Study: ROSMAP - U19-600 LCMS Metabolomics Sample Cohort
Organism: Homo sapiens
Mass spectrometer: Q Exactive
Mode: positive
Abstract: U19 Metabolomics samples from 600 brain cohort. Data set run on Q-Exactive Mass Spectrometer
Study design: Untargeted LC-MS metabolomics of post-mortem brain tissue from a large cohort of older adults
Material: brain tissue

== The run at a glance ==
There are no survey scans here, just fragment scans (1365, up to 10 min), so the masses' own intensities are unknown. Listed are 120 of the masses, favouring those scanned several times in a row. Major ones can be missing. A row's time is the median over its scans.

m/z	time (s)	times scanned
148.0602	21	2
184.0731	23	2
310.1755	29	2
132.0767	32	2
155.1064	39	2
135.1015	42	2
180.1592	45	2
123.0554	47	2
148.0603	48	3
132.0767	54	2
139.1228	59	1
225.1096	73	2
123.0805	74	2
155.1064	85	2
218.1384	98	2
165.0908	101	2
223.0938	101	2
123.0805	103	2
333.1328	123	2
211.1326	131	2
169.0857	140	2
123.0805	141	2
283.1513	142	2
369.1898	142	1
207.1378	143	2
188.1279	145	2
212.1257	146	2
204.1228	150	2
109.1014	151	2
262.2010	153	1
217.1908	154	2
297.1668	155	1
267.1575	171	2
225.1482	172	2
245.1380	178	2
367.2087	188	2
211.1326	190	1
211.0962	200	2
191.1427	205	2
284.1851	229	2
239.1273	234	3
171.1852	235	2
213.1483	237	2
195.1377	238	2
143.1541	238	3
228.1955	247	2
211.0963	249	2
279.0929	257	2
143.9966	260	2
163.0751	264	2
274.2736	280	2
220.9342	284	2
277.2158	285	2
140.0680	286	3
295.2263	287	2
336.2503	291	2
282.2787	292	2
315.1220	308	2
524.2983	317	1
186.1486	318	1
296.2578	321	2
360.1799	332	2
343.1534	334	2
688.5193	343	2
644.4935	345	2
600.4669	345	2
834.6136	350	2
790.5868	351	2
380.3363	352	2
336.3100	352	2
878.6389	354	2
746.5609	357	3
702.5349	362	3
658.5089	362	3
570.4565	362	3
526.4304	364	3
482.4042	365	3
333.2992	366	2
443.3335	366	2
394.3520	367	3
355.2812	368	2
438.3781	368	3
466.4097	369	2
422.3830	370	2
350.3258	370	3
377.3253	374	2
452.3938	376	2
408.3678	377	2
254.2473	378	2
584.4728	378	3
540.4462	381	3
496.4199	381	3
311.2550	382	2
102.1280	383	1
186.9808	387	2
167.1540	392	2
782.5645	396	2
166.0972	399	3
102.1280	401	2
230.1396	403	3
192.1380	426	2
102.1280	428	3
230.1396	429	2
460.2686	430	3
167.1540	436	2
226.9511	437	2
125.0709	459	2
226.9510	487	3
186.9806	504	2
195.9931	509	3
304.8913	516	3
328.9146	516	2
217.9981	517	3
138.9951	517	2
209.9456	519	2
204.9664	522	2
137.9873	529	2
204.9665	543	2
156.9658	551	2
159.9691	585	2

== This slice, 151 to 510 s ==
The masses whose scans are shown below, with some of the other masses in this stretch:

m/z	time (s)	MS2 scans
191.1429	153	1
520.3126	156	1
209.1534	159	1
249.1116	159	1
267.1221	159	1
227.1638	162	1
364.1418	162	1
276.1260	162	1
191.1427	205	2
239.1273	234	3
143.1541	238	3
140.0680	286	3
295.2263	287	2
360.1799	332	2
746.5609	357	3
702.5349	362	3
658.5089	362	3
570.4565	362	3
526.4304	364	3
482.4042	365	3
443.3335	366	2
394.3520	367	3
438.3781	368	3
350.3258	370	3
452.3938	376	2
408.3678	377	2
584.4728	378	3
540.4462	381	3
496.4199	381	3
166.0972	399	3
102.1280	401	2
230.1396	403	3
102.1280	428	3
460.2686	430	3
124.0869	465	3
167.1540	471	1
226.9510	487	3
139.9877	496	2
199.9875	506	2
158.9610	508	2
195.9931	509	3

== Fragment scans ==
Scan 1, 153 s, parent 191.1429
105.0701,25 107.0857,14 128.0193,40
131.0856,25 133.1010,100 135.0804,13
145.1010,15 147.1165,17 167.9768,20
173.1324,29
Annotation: Ion formula C13H19O+; adduct and structure open. (p = 1.00).
Peaks:
- 173.1324 = C13H17+ (loss of H2O)
- 147.1165 = C11H15+ (loss of C2H4O)
- 145.1010 = C11H13+ (loss of C2H6O)
- 135.0804 = C9H11O+ (loss of C4H8)
- 133.1010 = C10H13+ (loss of C3H6O)
- 131.0856 = C10H11+ (loss of C3H8O)
- 107.0857 = C8H11+ (loss of C5H8O)
- 105.0701 = C8H9+ (loss of C5H10O)

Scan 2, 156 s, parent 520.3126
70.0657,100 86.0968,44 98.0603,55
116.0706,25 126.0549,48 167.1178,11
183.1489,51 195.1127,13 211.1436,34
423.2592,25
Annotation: Likely formula C26H41N5O6 ([M+H]+, ion C26H42N5O6+). (p = 0.99). Likely class: Polypeptides.
Chance of each structure for C26H41N5O6 [M+H]+:
- 0.11 CC(C)CC(NC(=O)C1CCCN1C(=O)C1CCCN1C(=O)C1CCCN1)C(=O)N1CCCC1C(=O)O (in silico)
- 0.89 not listed
Peaks:
- 211.1436 = C11H19N2O2+
- 195.1127 = C10H15N2O2+
- 183.1489 = C10H19N2O+
- 167.1178 = C9H15N2O+
- 126.0549 = C6H8NO2+
- 116.0706 = C5H10NO2+
- 98.0603 = C5H8NO+
- 86.0968 = C5H12N+
- 70.0657 = C4H8N+

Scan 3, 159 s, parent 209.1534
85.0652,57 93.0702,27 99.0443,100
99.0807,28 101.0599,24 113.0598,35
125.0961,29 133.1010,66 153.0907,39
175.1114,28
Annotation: Ion formula C13H21O2+; adduct and structure open. (p = 1.00).
Peaks:
- 175.1114 = C12H15O+
- 153.0907 = C9H13O2+ (loss of C4H8)
- 133.1010 = C10H13+ (loss of C3H8O2)
- 125.0961 = C8H13O+ (loss of C5H8O)
- 113.0598 = C6H9O2+ (loss of C7H12)
- 101.0599 = C5H9O2+
- 99.0807 = C6H11O+
- 99.0443 = C5H7O2+
- 93.0702 = C7H9+
- 85.0652 = C5H9O+

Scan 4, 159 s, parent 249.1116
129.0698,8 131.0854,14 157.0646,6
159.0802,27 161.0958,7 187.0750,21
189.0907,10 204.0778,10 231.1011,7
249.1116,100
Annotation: Ion formula C14H17O4+; adduct and structure open. (p = 1.00).
Peaks:
- 249.1116 = precursor
- 231.1011 = C14H15O3+ (loss of H2O)
- 204.0778 = C12H12O3+•
- 189.0907 = C12H13O2+ (loss of C2H4O2)
- 187.0750 = C12H11O2+ (loss of C2H6O2)
- 161.0958 = C11H13O+ (loss of C3H4O3)
- 159.0802 = C11H11O+ (loss of C3H6O3)
- 157.0646 = C11H9O+ (loss of C3H8O3)
- 131.0854 = C10H11+
- 129.0698 = C10H9+

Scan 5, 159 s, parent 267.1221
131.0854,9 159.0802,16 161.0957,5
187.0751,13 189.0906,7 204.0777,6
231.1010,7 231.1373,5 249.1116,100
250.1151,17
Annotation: Likely formula C14H18O5 ([M+H]+, ion C14H19O5+). (p = 0.95).
Peaks:
- 249.1116 = C14H17O4+ (loss of H2O)
- 231.1010 = C14H15O3+ (loss of 2 H2O)
- 189.0906 = C12H13O2+ (loss of C2H6O3)
- 187.0751 = C12H11O2+
- 161.0957 = C11H13O+
- 159.0802 = C11H11O+
- 131.0854 = C10H11+

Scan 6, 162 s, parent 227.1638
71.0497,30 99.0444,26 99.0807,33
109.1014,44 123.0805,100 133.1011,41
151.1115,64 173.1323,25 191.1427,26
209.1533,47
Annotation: Likely formula C13H22O3 ([M+H]+, ion C13H23O3+). (p = 0.89).
Chance of each structure for C13H22O3 [M+H]+:
- 0.19 6,6-dimethyl-2,5,10-undecanetrione, CC(=O)CCCC(C)(C)C(=O)CCC(C)=O
- 0.81 not listed
Peaks:
- 209.1533 = C13H21O2+ (loss of H2O)
- 191.1427 = C13H19O+ (loss of 2 H2O)
- 173.1323 = C13H17+ (loss of 3 H2O)
- 151.1115 = C10H15O+ (loss of C3H8O2)
- 133.1011 = C10H13+
- 123.0805 = C8H11O+
- 109.1014 = C8H13+
- 99.0807 = C6H11O+
- 99.0444 = C5H7O2+
- 71.0497 = C4H7O+

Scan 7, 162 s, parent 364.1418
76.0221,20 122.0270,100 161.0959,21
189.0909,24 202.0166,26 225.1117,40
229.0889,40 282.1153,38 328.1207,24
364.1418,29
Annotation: Likely formula C15H25NO7S ([M+H]+, ion C15H26NO7S+). (p = 0.97). Likely class: Carboxylic acids and derivatives.
Peaks:
- 364.1418 = precursor
- 328.1207 = C15H22NO5S+ (loss of 2 H2O)
- 282.1153 = C14H20NO3S+
- 229.0889 = C11H17O3S+
- 225.1117 = C12H17O4+
- 202.0166 = C7H8NO4S+
- 189.0909 = C12H13O2+
- 161.0959 = C11H13O+
- 122.0270 = C3H8NO2S+
- 76.0221 = C2H6NS+

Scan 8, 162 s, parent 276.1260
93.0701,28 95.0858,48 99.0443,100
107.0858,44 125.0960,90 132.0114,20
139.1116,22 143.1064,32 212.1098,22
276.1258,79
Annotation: Likely formula C12H21NO4S ([M+H]+, ion C12H22NO4S+). (p = 0.94). Likely class: Carboxylic acids and derivatives.
Peaks:
- 276.1258 = precursor
- 212.1098 = C11H18NOS+ (loss of CH2O2 + H2O)
- 143.1064 = C8H15O2+
- 139.1116 = C9H15O+
- 132.0114 = C4H6NO2S+
- 125.0960 = C8H13O+
- 107.0858 = C8H11+
- 99.0443 = C5H7O2+
- 95.0858 = C7H11+
- 93.0701 = C7H9+

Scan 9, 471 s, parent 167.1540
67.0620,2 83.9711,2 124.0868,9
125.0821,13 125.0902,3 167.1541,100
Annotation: Ion formula probably C10H19N2+. A better scan would help confirm this.

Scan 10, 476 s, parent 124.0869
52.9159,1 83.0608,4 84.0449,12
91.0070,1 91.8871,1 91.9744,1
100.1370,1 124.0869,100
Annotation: Ion formula C6H10N3+; adduct and structure open. A better scan would help confirm this.

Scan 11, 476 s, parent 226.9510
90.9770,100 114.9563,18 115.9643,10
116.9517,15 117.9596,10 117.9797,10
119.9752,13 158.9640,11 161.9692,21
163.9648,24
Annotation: Likely salt cluster ion. (p = 0.80)

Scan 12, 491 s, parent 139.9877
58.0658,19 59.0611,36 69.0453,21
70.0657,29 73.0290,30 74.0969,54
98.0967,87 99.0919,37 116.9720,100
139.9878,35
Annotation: Likely inorganic or metal-containing ion. A better scan would help confirm this. (p = 0.78)

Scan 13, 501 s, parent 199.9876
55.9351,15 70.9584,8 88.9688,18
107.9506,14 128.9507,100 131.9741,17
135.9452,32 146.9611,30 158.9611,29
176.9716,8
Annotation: Likely inorganic or metal-containing ion. (p = 0.80)

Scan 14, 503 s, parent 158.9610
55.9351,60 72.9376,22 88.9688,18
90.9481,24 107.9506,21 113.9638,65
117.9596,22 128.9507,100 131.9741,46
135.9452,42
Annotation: Likely inorganic or metal-containing ion. (p = 0.80)

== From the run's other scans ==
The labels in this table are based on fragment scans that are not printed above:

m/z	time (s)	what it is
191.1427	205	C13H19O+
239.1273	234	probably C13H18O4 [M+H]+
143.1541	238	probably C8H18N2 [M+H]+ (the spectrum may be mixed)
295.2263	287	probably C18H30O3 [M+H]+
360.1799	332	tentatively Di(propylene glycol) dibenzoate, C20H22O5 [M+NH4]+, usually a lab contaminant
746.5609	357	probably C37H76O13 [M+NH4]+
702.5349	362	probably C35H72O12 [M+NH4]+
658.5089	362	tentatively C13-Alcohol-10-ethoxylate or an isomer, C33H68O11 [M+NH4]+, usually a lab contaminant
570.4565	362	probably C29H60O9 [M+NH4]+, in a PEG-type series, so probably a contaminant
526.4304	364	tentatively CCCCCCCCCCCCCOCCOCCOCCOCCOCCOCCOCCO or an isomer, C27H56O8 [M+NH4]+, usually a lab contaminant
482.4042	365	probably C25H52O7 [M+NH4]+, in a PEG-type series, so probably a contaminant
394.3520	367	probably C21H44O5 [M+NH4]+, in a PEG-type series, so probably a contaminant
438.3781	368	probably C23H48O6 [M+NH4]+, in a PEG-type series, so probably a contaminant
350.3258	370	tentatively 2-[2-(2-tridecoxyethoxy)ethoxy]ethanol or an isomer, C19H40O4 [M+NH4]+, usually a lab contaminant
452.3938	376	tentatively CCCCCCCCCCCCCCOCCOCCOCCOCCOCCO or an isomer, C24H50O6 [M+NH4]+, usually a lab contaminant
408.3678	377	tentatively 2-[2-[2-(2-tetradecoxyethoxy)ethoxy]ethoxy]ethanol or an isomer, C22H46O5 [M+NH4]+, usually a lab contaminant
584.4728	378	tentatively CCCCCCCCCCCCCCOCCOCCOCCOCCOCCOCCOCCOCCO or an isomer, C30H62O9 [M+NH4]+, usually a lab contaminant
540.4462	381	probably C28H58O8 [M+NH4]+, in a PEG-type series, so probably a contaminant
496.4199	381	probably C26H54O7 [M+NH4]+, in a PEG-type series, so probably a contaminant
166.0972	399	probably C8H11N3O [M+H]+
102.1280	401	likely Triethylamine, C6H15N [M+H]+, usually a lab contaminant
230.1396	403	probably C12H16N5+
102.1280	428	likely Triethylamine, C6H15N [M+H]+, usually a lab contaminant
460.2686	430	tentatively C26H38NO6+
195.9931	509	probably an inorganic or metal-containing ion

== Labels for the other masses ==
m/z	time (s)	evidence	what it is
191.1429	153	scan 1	C13H19O+
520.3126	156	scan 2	probably C26H41N5O6 [M+H]+
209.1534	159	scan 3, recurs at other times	C13H21O2+ (perhaps background, or a peak's tail)
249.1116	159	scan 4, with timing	probably [M+H-H2O]+ of the molecule that gives 267.1221 (C14H18O5)
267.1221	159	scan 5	probably C14H18O5 [M+H]+
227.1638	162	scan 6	probably C13H22O3 [M+H]+
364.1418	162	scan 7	probably C15H25NO7S [M+H]+
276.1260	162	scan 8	probably C12H21NO4S [M+H]+
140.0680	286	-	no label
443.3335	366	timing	probably [M+Na]+ of the molecule that gives 438.3781 (C23H48O6), in a PEG-type series, so probably a contaminant
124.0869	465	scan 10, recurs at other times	probably C6H10N3+ (perhaps background, or a peak's tail)
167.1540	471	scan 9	tentatively C10H19N2+
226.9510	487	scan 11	probably a salt cluster ion
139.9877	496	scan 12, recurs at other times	probably an inorganic or metal-containing ion (perhaps background, or a peak's tail)
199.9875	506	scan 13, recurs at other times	probably an inorganic or metal-containing ion (perhaps background, or a peak's tail)
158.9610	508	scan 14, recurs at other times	probably an inorganic or metal-containing ion (perhaps background, or a peak's tail)

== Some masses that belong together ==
- At 159 s, 2 masses probably come from one molecule, C14H18O5: 267.1221 [M+H]+ and 249.1116 [M+H-H2O]+.
- At 368 s, 2 masses probably come from one molecule, C23H48O6, in a PEG-type series, so probably a contaminant: 438.3781 [M+NH4]+ and 443.3335 [M+Na]+.